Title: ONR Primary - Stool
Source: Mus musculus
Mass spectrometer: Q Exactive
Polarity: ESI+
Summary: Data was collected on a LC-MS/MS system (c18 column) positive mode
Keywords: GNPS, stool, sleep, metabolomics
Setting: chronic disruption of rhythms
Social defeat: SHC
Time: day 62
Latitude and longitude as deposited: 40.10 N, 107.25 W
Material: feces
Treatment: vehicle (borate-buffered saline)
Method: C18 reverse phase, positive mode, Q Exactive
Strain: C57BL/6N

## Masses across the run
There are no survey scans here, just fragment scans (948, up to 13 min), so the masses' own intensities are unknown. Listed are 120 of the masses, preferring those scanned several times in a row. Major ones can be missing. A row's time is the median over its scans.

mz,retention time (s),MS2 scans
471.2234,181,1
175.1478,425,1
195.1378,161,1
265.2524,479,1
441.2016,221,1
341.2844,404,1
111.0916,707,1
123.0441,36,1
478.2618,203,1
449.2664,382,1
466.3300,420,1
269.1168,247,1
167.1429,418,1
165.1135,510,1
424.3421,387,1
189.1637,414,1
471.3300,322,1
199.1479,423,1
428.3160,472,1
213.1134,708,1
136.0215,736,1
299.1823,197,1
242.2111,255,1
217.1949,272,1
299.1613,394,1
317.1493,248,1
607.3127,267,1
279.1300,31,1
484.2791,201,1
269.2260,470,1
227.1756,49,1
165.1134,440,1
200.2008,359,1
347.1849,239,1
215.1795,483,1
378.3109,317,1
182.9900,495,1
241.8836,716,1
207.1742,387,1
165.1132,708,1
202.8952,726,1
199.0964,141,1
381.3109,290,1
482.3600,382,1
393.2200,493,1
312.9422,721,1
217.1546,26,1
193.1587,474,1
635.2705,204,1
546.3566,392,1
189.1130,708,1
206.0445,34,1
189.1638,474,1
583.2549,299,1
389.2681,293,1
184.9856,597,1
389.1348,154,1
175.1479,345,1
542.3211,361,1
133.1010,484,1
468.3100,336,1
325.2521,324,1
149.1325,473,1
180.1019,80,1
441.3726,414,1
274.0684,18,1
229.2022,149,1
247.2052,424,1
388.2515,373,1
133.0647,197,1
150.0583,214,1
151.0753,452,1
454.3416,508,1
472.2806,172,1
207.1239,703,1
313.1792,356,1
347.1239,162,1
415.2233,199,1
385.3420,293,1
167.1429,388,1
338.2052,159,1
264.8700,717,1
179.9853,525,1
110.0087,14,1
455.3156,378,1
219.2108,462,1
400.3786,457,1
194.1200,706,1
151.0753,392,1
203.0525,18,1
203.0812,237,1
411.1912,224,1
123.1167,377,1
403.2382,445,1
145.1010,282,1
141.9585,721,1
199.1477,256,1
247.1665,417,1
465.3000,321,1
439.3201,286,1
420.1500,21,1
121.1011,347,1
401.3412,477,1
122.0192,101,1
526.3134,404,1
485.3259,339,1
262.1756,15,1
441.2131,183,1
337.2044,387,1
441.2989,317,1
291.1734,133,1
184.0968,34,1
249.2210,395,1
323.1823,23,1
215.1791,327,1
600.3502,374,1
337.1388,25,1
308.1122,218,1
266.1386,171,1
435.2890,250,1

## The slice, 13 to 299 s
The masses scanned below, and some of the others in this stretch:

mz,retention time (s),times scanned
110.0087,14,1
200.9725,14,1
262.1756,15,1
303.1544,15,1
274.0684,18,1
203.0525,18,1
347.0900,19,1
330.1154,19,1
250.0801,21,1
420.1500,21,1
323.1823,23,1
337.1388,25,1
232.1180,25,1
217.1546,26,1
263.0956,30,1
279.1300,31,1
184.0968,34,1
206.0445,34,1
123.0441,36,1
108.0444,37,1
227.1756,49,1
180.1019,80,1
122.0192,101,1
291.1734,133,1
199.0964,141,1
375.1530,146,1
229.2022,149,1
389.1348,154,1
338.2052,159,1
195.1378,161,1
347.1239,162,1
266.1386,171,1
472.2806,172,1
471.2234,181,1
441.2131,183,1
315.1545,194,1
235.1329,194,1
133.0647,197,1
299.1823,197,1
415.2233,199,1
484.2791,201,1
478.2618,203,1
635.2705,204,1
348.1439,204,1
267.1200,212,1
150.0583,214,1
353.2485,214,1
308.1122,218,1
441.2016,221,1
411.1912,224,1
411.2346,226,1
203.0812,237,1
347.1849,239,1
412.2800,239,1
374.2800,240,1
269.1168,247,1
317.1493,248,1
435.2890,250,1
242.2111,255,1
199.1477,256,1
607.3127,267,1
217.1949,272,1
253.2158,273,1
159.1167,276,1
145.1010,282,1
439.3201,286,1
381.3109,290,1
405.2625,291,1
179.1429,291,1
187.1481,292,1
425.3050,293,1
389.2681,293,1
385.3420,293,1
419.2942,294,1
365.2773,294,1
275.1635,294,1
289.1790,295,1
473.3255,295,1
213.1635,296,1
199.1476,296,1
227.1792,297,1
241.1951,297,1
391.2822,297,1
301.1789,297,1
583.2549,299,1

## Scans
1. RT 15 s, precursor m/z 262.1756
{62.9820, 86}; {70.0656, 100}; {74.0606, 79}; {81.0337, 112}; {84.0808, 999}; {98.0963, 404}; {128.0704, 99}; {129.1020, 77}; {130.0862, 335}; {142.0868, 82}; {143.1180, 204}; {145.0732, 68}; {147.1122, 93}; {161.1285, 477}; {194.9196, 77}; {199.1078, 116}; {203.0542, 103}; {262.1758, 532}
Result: Ion formula probably C11H24N3O4+. (p = 0.52). Class: Carboxylic acids and derivatives.
Annotated peaks:
  m/z 70.0656 C4H8N+
  m/z 74.0606 C3H8NO+
  m/z 81.0337 C5H5O+
  m/z 84.0808 C5H10N+
  m/z 98.0963 C6H12N+
  m/z 128.0704 C6H10NO2+
  m/z 129.1020 C6H13N2O+
  m/z 130.0862 C6H12NO2+
  m/z 142.0868 C7H12NO2+
  m/z 143.1180 C7H15N2O+
  m/z 147.1122 C6H15N2O2+
  m/z 161.1285 C7H17N2O2+
  m/z 199.1078 C9H15N2O3+
  m/z 262.1758 C11H24N3O4+ (precursor)

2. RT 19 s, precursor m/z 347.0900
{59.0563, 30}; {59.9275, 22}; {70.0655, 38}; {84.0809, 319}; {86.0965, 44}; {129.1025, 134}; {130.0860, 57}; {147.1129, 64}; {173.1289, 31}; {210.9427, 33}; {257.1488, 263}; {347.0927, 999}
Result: Fragments with one fitting formula: 173.1289 C8H17N2O2+, 147.1129 C6H15N2O2+, 129.1025 C6H13N2O+, 86.0965 C5H12N+, 84.0809 C5H10N+, 70.0655 C4H8N+. Possible markers: 84.0809 (lysine or pipecolate immonium).

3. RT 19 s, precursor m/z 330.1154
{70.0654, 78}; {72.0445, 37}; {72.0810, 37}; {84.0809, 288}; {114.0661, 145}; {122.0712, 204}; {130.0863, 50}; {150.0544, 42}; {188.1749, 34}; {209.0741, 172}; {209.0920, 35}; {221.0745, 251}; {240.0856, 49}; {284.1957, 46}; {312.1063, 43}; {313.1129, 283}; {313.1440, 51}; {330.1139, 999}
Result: Precursor loses H2O to 312.1063. Fragments with one fitting formula: 130.0863 C6H12NO2+, 122.0712 C6H8N3+, 114.0661 C4H8N3O+, 84.0809 C5H10N+, 72.0810 C4H10N+, 72.0445 C3H6NO+, 70.0654 C4H8N+. Possible markers: 84.0809 (lysine or pipecolate immonium), 70.0654 (proline immonium).

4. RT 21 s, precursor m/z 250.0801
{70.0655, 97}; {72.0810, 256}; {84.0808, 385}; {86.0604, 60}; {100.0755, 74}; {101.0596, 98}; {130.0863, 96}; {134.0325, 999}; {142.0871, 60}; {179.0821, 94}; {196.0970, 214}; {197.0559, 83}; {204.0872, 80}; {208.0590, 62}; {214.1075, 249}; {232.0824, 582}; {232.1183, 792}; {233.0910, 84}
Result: Fragments with one fitting formula: 130.0863 C6H12NO2+, 101.0596 C5H9O2+, 100.0755 C5H10NO+, 86.0604 C4H8NO+, 84.0808 C5H10N+, 72.0810 C4H10N+, 70.0655 C4H8N+. Possible markers: 84.0808 (lysine or pipecolate immonium).

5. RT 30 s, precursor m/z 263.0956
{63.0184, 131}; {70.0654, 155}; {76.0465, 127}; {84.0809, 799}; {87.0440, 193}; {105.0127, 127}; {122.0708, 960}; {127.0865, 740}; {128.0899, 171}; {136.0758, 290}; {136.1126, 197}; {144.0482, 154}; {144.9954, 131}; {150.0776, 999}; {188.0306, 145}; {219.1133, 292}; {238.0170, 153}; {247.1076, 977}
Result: Ion formula probably C12H15N4OS+. This ion alone may not settle the call. (p = 0.63).
Annotated peaks:
  m/z 70.0654 C4H8N+
  m/z 84.0809 C5H10N+
  m/z 105.0127 C2H5N2OS+
  m/z 122.0708 C6H8N3+
  m/z 127.0865 C6H11N2O+
  m/z 136.0758 C8H10NO+
  m/z 136.1126 C9H14N+
  m/z 144.0482 C6H10NOS+

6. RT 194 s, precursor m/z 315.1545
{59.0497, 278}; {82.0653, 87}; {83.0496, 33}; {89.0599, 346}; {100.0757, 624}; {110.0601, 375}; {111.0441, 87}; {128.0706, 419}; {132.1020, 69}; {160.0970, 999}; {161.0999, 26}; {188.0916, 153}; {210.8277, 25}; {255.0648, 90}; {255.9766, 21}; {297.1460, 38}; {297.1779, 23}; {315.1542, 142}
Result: C14H23N2O6+ fits the precursor's mass; [M+H]+ of C14H22N2O6. Structure not assigned.
Annotated peaks:
  m/z 59.0497 C3H7O+
  m/z 82.0653 C5H8N+
  m/z 89.0599 C4H9O2+
  m/z 100.0757 C5H10NO+
  m/z 110.0601 C6H8NO+
  m/z 111.0441 C6H7O2+
  m/z 128.0706 C6H10NO2+
  m/z 132.1020 C6H14NO2+
  m/z 160.0970 C7H14NO3+
  m/z 188.0916 C8H14NO4+
  m/z 315.1542 C14H23N2O6+ (precursor)

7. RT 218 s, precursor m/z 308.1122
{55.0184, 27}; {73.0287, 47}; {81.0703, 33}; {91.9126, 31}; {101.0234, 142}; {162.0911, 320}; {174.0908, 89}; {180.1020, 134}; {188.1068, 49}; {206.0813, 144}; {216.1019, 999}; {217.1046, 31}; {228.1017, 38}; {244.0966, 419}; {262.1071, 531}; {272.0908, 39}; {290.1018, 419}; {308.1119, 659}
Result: Ion C15H18NO6+, likely [M+H]+ of C15H17NO6; structure open. (p = 0.86).
Annotated peaks:
  m/z 73.0287 C3H5O2+
  m/z 101.0234 C4H5O3+
  m/z 162.0911 C10H12NO+
  m/z 174.0908 C11H12NO+
  m/z 180.1020 C10H14NO2+
  m/z 188.1068 C12H14NO+
  m/z 206.0813 C11H12NO3+
  m/z 216.1019 C13H14NO2+
  m/z 244.0966 C14H14NO3+
  m/z 262.1071 C14H16NO4+
  m/z 290.1018 C15H16NO5+
  m/z 308.1119 C15H18NO6+ (precursor)

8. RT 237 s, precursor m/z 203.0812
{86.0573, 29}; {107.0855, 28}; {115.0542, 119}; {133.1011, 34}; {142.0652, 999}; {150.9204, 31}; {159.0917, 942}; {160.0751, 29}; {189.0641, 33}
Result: The ion is C11H11N2O2+. (p = 0.99).
Annotated peaks:
  m/z 115.0542 C9H7+
  m/z 142.0652 C10H8N+
  m/z 159.0917 C10H11N2+

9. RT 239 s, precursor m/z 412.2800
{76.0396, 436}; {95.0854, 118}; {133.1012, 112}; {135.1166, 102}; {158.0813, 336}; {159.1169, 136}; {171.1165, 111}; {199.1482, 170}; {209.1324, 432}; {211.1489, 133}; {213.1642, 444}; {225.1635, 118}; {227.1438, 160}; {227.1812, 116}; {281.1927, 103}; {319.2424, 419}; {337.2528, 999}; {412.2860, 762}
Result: Fragments with one fitting formula: 171.1165 C13H15+, 159.1169 C12H15+, 158.0813 C7H12NO3+, 135.1166 C10H15+, 133.1012 C10H13+, 95.0854 C7H11+, 76.0396 C2H6NO2+.

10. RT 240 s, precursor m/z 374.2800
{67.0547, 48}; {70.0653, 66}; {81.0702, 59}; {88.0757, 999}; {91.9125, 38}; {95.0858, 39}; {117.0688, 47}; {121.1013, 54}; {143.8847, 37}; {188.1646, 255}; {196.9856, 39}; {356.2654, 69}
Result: The ion is C22H36N3O2+. (p = 0.96).
Annotated peaks:
  m/z 67.0547 C5H7+
  m/z 70.0653 C4H8N+
  m/z 81.0702 C6H9+
  m/z 88.0757 C4H10NO+
  m/z 121.1013 C9H13+
  m/z 188.1646 C10H22NO2+

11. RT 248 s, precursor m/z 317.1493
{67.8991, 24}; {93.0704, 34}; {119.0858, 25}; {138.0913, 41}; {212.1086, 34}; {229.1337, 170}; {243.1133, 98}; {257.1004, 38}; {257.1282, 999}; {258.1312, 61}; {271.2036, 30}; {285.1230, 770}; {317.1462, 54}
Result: Ion C17H21N2O4+, likely [M+H]+ of C17H20N2O4; structure open. (p = 0.82).
Annotated peaks:
  m/z 138.0913 C8H12NO+
  m/z 229.1337 C14H17N2O+
  m/z 243.1133 C14H15N2O2+
  m/z 257.1282 C15H17N2O2+
  m/z 285.1230 C16H17N2O3+
  m/z 317.1462 C17H21N2O4+ (precursor)

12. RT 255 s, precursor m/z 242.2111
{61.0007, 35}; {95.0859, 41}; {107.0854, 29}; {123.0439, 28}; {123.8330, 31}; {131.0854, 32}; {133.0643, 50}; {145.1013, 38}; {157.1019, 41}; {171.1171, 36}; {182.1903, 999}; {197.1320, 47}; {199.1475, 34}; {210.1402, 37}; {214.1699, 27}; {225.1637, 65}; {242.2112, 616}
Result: Precursor loses C2H4O2 to 182.1903. Ranked ion formulas (unconfirmed): C14H28NO2+, score 0.71. The first would be C14H27NO2 as [M+H]+. If C14H28NO2+: fragment formulas: 182.1903 C12H24N+, 95.0859 C7H11+.

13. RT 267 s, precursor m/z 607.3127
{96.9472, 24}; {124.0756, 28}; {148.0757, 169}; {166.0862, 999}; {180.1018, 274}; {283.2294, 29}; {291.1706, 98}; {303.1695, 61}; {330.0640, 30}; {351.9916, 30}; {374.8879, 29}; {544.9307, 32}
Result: Ion C33H43N4O7+, likely [M+H]+ of C33H42N4O7; structure open. (p = 0.94).
Annotated peaks:
  m/z 148.0757 C9H10NO+
  m/z 166.0862 C9H12NO2+
  m/z 180.1018 C10H14NO2+
  m/z 291.1706 C16H23N2O3+
  m/z 303.1695 C17H23N2O3+

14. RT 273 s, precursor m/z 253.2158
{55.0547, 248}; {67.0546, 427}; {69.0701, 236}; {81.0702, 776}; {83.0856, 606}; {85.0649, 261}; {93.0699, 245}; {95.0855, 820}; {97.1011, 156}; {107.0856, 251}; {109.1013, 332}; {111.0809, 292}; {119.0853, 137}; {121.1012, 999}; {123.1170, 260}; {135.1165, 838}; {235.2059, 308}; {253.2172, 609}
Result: The ion is C16H29O2+. (p = 1.00).
Annotated peaks:
  m/z 55.0547 C4H7+
  m/z 67.0546 C5H7+
  m/z 69.0701 C5H9+
  m/z 81.0702 C6H9+
  m/z 83.0856 C6H11+
  m/z 85.0649 C5H9O+
  m/z 93.0699 C7H9+
  m/z 95.0855 C7H11+
  m/z 97.1011 C7H13+
  m/z 107.0856 C8H11+
  m/z 109.1013 C8H13+
  m/z 111.0809 C7H11O+
  m/z 119.0853 C9H11+
  m/z 121.1012 C9H13+
  m/z 123.1170 C9H15+
  m/z 135.1165 C10H15+
  m/z 235.2059 C16H27O+
  m/z 253.2172 C16H29O2+ (precursor)

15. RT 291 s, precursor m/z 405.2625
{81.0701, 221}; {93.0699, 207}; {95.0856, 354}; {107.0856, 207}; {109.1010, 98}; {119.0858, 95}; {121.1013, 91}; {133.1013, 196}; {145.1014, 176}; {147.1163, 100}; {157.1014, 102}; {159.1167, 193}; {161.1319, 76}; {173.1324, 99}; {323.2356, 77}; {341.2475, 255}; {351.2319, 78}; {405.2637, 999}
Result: Ion C24H37O5+, likely [M+H]+ of C24H36O5; structure open. (p = 0.80).
Annotated peaks:
  m/z 81.0701 C6H9+
  m/z 93.0699 C7H9+
  m/z 95.0856 C7H11+
  m/z 107.0856 C8H11+
  m/z 109.1010 C8H13+
  m/z 119.0858 C9H11+
  m/z 121.1013 C9H13+
  m/z 133.1013 C10H13+
  m/z 145.1014 C11H13+
  m/z 147.1163 C11H15+
  m/z 157.1014 C12H13+
  m/z 159.1167 C12H15+
  m/z 161.1319 C12H17+
  m/z 173.1324 C13H17+
  m/z 323.2356 C23H31O+
  m/z 341.2475 C23H33O2+
  m/z 351.2319 C24H31O2+
  m/z 405.2637 C24H37O5+ (precursor)
Candidates for C24H36O5 [M+H]+, with the chance of each:
  3alpha,11-Dihydroxy-12-oxo-5beta-chol-9(11)-en-24-oic Acid, CC(CCC(=O)O)C1CCC2C3CCC4CC(O)CCC4(C)C3=C(O)C(=O)C12C 11%
  6,7-diketolithocholic acid, CC(CCC(=O)O)C1CCC2C3C(=O)C(=O)C4CC(O)CCC4(C)C3CCC12C 5%
  none of these 84%

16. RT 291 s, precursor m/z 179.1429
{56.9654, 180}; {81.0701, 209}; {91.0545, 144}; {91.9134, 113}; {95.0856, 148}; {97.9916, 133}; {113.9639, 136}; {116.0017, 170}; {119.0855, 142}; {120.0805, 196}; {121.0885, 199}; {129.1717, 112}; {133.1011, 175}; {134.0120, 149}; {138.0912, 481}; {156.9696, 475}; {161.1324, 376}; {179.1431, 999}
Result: Precursor loses H2O to 161.1324, C2H6O to 133.1011. Fragments with one fitting formula: 161.1324 C12H17+, 133.1011 C10H13+, 120.0805 C8H10N+, 119.0855 C9H11+, 95.0856 C7H11+, 91.0545 C7H7+, 81.0701 C6H9+. Possible markers: 120.0805 (phenylalanine immonium), 91.0545 (benzyl or tropylium).

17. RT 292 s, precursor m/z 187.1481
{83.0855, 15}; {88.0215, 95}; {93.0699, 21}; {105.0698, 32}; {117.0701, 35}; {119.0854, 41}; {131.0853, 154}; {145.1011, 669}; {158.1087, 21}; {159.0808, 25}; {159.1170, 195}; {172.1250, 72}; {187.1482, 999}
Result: The ion is C14H19+. (p = 1.00).
Annotated peaks:
  m/z 105.0698 C8H9+
  m/z 117.0701 C9H9+
  m/z 119.0854 C9H11+
  m/z 131.0853 C10H11+
  m/z 145.1011 C11H13+
  m/z 159.1170 C12H15+
  m/z 172.1250 C13H16+•
  m/z 187.1482 C14H19+ (precursor)

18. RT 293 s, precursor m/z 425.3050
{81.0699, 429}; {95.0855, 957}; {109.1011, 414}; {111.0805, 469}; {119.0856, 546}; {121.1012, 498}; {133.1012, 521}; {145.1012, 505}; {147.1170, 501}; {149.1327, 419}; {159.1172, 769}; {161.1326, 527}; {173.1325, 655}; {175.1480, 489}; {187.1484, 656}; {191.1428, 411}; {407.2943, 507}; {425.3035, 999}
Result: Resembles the [M+H]+ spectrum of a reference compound (COC(=O)C1(C)CCC2(C)CCC3(C)C(=C2C1)CC(=O)C1C2(C)CCC(=O)C(C)(C)C2CCC13C, m/z 483.3469); the precursor differs by -C3H6O. (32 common, 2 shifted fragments) Likely C28H40O3, observed as [M+H]+. The formula is firmer than the structure.
Annotated peaks:
  m/z 81.0699 C6H9+
  m/z 95.0855 C7H11+
  m/z 109.1011 C8H13+
  m/z 119.0856 C9H11+
  m/z 121.1012 C9H13+
  m/z 133.1012 C10H13+
  m/z 145.1012 C11H13+
  m/z 147.1170 C11H15+
  m/z 149.1327 C11H17+
  m/z 159.1172 C12H15+
  m/z 161.1326 C12H17+
  m/z 173.1325 C13H17+
  m/z 175.1480 C13H19+
  m/z 187.1484 C14H19+
  m/z 407.2943 C28H39O2+
  m/z 425.3035 C28H41O3+ (precursor)

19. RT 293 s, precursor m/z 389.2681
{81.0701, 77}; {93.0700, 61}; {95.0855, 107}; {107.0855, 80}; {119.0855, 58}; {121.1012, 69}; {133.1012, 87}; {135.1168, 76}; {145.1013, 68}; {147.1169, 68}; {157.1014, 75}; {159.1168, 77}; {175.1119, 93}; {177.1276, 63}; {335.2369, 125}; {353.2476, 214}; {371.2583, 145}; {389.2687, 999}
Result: The ion is C24H37O4+. (p = 1.00).
Annotated peaks:
  m/z 81.0701 C6H9+
  m/z 93.0700 C7H9+
  m/z 95.0855 C7H11+
  m/z 107.0855 C8H11+
  m/z 119.0855 C9H11+
  m/z 121.1012 C9H13+
  m/z 133.1012 C10H13+
  m/z 135.1168 C10H15+
  m/z 145.1013 C11H13+
  m/z 147.1169 C11H15+
  m/z 157.1014 C12H13+
  m/z 159.1168 C12H15+
  m/z 175.1119 C12H15O+
  m/z 177.1276 C12H17O+
  m/z 335.2369 C24H31O+
  m/z 353.2476 C24H33O2+
  m/z 371.2583 C24H35O3+
  m/z 389.2687 C24H37O4+ (precursor)

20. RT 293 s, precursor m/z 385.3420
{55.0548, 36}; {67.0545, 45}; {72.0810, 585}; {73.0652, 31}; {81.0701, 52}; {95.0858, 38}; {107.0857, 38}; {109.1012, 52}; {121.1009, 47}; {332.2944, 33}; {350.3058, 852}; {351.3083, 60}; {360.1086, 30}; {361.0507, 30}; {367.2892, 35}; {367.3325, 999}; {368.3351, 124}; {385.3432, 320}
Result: Ion C22H45N2O3+, likely [M+H]+ of C22H44N2O3; structure open. (p = 0.97).
Annotated peaks:
  m/z 67.0545 C5H7+
  m/z 72.0810 C4H10N+
  m/z 81.0701 C6H9+
  m/z 109.1012 C8H13+
  m/z 121.1009 C9H13+
  m/z 350.3058 C22H40NO2+
  m/z 367.3325 C22H43N2O2+
  m/z 385.3432 C22H45N2O3+ (precursor)

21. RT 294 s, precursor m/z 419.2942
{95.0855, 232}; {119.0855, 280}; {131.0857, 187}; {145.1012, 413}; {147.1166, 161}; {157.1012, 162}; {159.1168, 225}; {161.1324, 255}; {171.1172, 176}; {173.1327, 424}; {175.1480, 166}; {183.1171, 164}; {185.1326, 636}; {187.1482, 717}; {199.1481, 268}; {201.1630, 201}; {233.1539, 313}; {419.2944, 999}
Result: The ion is C29H39O2+. (p = 0.91).
Annotated peaks:
  m/z 95.0855 C7H11+
  m/z 119.0855 C9H11+
  m/z 131.0857 C10H11+
  m/z 145.1012 C11H13+
  m/z 147.1166 C11H15+
  m/z 157.1012 C12H13+
  m/z 159.1168 C12H15+
  m/z 161.1324 C12H17+
  m/z 171.1172 C13H15+
  m/z 173.1327 C13H17+
  m/z 175.1480 C13H19+
  m/z 183.1171 C14H15+
  m/z 185.1326 C14H17+
  m/z 187.1482 C14H19+
  m/z 199.1481 C15H19+
  m/z 201.1630 C15H21+
  m/z 233.1539 C15H21O2+
  m/z 419.2944 C29H39O2+ (precursor)

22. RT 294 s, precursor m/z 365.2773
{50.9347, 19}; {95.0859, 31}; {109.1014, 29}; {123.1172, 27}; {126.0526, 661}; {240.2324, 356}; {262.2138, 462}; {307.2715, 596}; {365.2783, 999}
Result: Lauramidopropyl betaine, CCCCCCCCCCCC(=O)NCCC[N+](C)(C)CC(=O)[O-] or a close isomer (C19H38N2O3, [M+Na]+). (p = 0.94).
Annotated peaks:
  m/z 95.0859 C7H11+
  m/z 109.1014 C8H13+
  m/z 123.1172 C9H15+
  m/z 126.0526 C4H9NNaO2+
  m/z 240.2324 C15H30NO+
  m/z 262.2138 C15H29NNaO+
  m/z 307.2715 C17H36N2NaO+
  m/z 365.2783 C19H38N2NaO3+ (precursor)

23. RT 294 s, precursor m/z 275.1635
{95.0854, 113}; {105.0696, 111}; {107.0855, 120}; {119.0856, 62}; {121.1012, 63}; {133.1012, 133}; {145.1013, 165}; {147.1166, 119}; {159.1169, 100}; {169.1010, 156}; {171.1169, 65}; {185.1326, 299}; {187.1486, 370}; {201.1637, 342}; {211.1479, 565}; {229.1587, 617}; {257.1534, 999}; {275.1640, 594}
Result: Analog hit: parthenolide | C=C1C(=O)OC2C1CCC(C)=CCCC1(C)OC21 | [M+H]+ | delta +26.0157 | +C2H2. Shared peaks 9, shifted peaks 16. Formula C17H22O3, [M+H]+. Treat the relationship as a lead only.
Annotated peaks:
  m/z 95.0854 C7H11+
  m/z 105.0696 C8H9+
  m/z 107.0855 C8H11+
  m/z 119.0856 C9H11+
  m/z 121.1012 C9H13+
  m/z 133.1012 C10H13+
  m/z 145.1013 C11H13+
  m/z 147.1166 C11H15+
  m/z 159.1169 C12H15+
  m/z 169.1010 C13H13+
  m/z 171.1169 C13H15+
  m/z 185.1326 C14H17+
  m/z 187.1486 C14H19+
  m/z 201.1637 C15H21+
  m/z 211.1479 C16H19+
  m/z 229.1587 C16H21O+
  m/z 257.1534 C17H21O2+
  m/z 275.1640 C17H23O3+ (precursor)

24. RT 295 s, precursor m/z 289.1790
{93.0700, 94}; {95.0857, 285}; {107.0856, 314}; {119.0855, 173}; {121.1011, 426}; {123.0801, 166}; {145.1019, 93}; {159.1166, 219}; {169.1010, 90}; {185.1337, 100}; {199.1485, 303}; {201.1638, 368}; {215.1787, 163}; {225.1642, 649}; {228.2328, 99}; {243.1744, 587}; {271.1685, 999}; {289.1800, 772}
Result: Ion C18H25O3+, likely [M+H]+ of C18H24O3; structure open. (p = 0.82).
Annotated peaks:
  m/z 93.0700 C7H9+
  m/z 95.0857 C7H11+
  m/z 107.0856 C8H11+
  m/z 119.0855 C9H11+
  m/z 121.1011 C9H13+
  m/z 123.0801 C8H11O+
  m/z 145.1019 C11H13+
  m/z 159.1166 C12H15+
  m/z 169.1010 C13H13+
  m/z 199.1485 C15H19+
  m/z 201.1638 C15H21+
  m/z 215.1787 C16H23+
  m/z 225.1642 C17H21+
  m/z 243.1744 C17H23O+
  m/z 271.1685 C18H23O2+
  m/z 289.1800 C18H25O3+ (precursor)
Candidates for C18H24O3 [M+H]+, with the chance of each:
  CC1C=C2C3C(CCC2(C)C)OC(=O)C32CCC(=O)C12C 6%
  CC(=O)C1(C(=O)O)CCC(C)C1c1c(C)cc(C)cc1C 4%
  CC(=O)C1(C(=O)O)CCCCC1c1c(C)cc(C)cc1C 4%
  none of these 86%

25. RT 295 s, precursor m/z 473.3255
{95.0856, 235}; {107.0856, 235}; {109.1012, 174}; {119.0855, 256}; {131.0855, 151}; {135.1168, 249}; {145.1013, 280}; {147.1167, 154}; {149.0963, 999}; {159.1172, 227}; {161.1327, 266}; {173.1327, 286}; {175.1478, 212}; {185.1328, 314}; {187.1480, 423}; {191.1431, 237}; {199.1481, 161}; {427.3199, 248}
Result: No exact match. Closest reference: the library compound, C=C(C)C1CCC2(C(=O)O)CCC3(C)C(CCC4C5(C)CCC(=O)C(C)(C)C5C(O)CC43C)C12 ([M+H]+ 471.3469), shifted by +1.9793 (+O -CH2). 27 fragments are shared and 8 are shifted. Likely C29H44O5, observed as [M+H]+. The scaffold is a hypothesis.
Annotated peaks:
  m/z 95.0856 C7H11+
  m/z 107.0856 C8H11+
  m/z 109.1012 C8H13+
  m/z 119.0855 C9H11+
  m/z 131.0855 C10H11+
  m/z 135.1168 C10H15+
  m/z 145.1013 C11H13+
  m/z 147.1167 C11H15+
  m/z 149.0963 C10H13O+
  m/z 159.1172 C12H15+
  m/z 161.1327 C12H17+
  m/z 173.1327 C13H17+
  m/z 175.1478 C13H19+
  m/z 185.1328 C14H17+
  m/z 187.1480 C14H19+
  m/z 191.1431 C13H19O+
  m/z 199.1481 C15H19+

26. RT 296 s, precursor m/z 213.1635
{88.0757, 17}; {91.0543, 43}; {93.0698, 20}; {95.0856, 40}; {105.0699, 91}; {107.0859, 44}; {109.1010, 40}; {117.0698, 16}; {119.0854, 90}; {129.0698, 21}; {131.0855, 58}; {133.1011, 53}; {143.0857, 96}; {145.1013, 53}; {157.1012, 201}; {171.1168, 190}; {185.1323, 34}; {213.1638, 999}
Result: The ion is C16H21+. (p = 1.00).
Annotated peaks:
  m/z 91.0543 C7H7+
  m/z 93.0698 C7H9+
  m/z 95.0856 C7H11+
  m/z 105.0699 C8H9+
  m/z 107.0859 C8H11+
  m/z 109.1010 C8H13+
  m/z 117.0698 C9H9+
  m/z 119.0854 C9H11+
  m/z 129.0698 C10H9+
  m/z 131.0855 C10H11+
  m/z 133.1011 C10H13+
  m/z 143.0857 C11H11+
  m/z 145.1013 C11H13+
  m/z 157.1012 C12H13+
  m/z 171.1168 C13H15+
  m/z 185.1323 C14H17+
  m/z 213.1638 C16H21+ (precursor)

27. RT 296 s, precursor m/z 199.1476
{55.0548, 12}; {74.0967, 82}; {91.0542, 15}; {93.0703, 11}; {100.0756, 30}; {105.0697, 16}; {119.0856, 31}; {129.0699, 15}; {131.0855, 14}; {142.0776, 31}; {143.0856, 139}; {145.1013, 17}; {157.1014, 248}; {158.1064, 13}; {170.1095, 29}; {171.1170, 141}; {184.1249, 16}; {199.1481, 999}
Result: The ion is C15H19+. (p = 1.00).
Annotated peaks:
  m/z 55.0548 C4H7+
  m/z 91.0542 C7H7+
  m/z 93.0703 C7H9+
  m/z 105.0697 C8H9+
  m/z 119.0856 C9H11+
  m/z 129.0699 C10H9+
  m/z 131.0855 C10H11+
  m/z 142.0776 C11H10+•
  m/z 143.0856 C11H11+
  m/z 145.1013 C11H13+
  m/z 157.1014 C12H13+
  m/z 170.1095 C13H14+•
  m/z 171.1170 C13H15+
  m/z 199.1481 C15H19+ (precursor)

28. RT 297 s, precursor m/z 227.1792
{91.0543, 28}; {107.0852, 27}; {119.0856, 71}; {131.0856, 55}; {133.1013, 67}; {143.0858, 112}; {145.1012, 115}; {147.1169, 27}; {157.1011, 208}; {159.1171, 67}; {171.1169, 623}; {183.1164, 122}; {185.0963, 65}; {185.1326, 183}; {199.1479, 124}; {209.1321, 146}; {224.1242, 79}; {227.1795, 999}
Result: The ion is C17H23+. (p = 1.00).
Annotated peaks:
  m/z 91.0543 C7H7+
  m/z 107.0852 C8H11+
  m/z 119.0856 C9H11+
  m/z 131.0856 C10H11+
  m/z 133.1013 C10H13+
  m/z 143.0858 C11H11+
  m/z 145.1012 C11H13+
  m/z 147.1169 C11H15+
  m/z 157.1011 C12H13+
  m/z 159.1171 C12H15+
  m/z 171.1169 C13H15+
  m/z 183.1164 C14H15+
  m/z 185.1326 C14H17+
  m/z 199.1479 C15H19+
  m/z 227.1795 C17H23+ (precursor)

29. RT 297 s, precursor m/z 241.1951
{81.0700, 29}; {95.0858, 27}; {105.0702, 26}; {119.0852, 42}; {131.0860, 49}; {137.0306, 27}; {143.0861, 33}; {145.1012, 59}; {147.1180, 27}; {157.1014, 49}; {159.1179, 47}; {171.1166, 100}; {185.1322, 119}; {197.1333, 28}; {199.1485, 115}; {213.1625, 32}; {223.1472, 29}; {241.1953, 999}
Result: The ion is C18H25+. (p = 1.00).
Annotated peaks:
  m/z 81.0700 C6H9+
  m/z 95.0858 C7H11+
  m/z 105.0702 C8H9+
  m/z 119.0852 C9H11+
  m/z 131.0860 C10H11+
  m/z 143.0861 C11H11+
  m/z 145.1012 C11H13+
  m/z 157.1014 C12H13+
  m/z 171.1166 C13H15+
  m/z 185.1322 C14H17+
  m/z 197.1333 C15H17+
  m/z 199.1485 C15H19+
  m/z 241.1953 C18H25+ (precursor)

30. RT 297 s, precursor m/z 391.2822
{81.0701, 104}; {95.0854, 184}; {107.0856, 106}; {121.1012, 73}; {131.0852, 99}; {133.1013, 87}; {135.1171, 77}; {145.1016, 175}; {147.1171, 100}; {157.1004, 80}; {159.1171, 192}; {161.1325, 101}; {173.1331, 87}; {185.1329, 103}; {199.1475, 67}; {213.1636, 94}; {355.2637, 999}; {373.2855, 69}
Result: Ion formula probably C24H39O4+. (p = 0.80).
Annotated peaks:
  m/z 81.0701 C6H9+
  m/z 95.0854 C7H11+
  m/z 107.0856 C8H11+
  m/z 121.1012 C9H13+
  m/z 131.0852 C10H11+
  m/z 133.1013 C10H13+
  m/z 135.1171 C10H15+
  m/z 145.1016 C11H13+
  m/z 147.1171 C11H15+
  m/z 157.1004 C12H13+
  m/z 159.1171 C12H15+
  m/z 161.1325 C12H17+
  m/z 173.1331 C13H17+
  m/z 185.1329 C14H17+
  m/z 199.1475 C15H19+
  m/z 213.1636 C16H21+
  m/z 355.2637 C24H35O2+

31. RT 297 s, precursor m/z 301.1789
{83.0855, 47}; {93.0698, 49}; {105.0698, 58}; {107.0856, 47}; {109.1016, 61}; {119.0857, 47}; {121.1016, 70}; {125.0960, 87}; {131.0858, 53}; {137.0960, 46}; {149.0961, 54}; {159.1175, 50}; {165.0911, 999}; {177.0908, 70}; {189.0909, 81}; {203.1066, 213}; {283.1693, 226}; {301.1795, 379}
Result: The ion is C19H25O3+. (p = 0.96).
Annotated peaks:
  m/z 83.0855 C6H11+
  m/z 93.0698 C7H9+
  m/z 105.0698 C8H9+
  m/z 107.0856 C8H11+
  m/z 109.1016 C8H13+
  m/z 119.0857 C9H11+
  m/z 121.1016 C9H13+
  m/z 125.0960 C8H13O+
  m/z 131.0858 C10H11+
  m/z 137.0960 C9H13O+
  m/z 149.0961 C10H13O+
  m/z 159.1175 C12H15+
  m/z 165.0911 C10H13O2+
  m/z 177.0908 C11H13O2+
  m/z 189.0909 C12H13O2+
  m/z 203.1066 C13H15O2+
  m/z 283.1693 C19H23O2+
  m/z 301.1795 C19H25O3+ (precursor)

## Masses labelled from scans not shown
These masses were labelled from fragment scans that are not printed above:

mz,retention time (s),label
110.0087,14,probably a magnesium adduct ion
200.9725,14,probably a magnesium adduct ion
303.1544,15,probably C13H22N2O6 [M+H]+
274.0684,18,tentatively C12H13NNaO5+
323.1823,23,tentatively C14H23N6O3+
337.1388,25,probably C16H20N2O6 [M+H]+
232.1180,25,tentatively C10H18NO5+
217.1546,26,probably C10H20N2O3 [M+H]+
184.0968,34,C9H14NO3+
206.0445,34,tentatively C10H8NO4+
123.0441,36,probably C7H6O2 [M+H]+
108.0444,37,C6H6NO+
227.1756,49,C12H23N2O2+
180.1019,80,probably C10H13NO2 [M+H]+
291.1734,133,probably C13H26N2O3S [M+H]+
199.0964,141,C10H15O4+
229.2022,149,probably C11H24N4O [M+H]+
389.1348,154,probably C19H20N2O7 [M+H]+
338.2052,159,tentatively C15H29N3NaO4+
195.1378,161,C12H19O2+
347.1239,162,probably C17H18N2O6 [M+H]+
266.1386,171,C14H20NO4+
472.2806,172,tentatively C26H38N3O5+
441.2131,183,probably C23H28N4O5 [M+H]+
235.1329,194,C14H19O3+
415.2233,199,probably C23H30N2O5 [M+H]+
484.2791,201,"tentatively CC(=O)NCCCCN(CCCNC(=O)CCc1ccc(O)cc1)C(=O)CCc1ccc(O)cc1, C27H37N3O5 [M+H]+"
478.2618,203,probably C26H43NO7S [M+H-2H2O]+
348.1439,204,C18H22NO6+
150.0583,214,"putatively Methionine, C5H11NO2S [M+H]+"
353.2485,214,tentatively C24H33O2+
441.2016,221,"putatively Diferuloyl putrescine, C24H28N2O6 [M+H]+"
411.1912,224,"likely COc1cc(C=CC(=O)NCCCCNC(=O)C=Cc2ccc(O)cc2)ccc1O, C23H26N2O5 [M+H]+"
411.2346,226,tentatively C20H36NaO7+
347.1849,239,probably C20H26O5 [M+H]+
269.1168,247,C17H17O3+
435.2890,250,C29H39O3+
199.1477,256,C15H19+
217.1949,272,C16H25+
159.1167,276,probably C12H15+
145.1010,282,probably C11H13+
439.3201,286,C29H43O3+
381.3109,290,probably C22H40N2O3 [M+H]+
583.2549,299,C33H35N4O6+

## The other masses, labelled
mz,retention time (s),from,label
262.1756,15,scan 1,tentatively C11H24N3O4+
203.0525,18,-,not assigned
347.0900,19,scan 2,not assigned
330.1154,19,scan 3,not assigned
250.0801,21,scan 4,not assigned
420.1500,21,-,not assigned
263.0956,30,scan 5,tentatively C12H15N4OS+
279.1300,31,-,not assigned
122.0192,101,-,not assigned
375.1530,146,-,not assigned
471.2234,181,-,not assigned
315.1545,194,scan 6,probably C14H22N2O6 [M+H]+
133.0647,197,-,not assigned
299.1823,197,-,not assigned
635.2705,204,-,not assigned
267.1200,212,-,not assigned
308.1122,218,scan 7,probably C15H17NO6 [M+H]+
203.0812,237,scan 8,C11H11N2O2+
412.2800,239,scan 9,not assigned
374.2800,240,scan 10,C22H36N3O2+
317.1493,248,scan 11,probably C17H20N2O4 [M+H]+
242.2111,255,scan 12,not assigned
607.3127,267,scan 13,probably C33H42N4O7 [M+H]+
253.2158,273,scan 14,C16H29O2+
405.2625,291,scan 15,probably C24H36O5 [M+H]+
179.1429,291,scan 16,not assigned
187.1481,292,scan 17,C14H19+
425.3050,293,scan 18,probably C28H40O3 [M+H]+
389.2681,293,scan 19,C24H37O4+
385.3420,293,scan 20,probably C22H44N2O3 [M+H]+
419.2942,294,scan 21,C29H39O2+
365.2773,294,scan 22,"Lauramidopropyl betaine or an isomer, C19H38N2O3 [M+Na]+, usually a lab contaminant"
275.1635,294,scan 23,probably C17H22O3 [M+H]+
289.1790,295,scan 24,probably C18H24O3 [M+H]+
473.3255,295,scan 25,probably C29H44O5 [M+H]+
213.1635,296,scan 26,C16H21+
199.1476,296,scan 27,C15H19+
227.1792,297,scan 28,C17H23+
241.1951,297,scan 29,C18H25+
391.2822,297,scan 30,tentatively C24H39O4+
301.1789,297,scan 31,C19H25O3+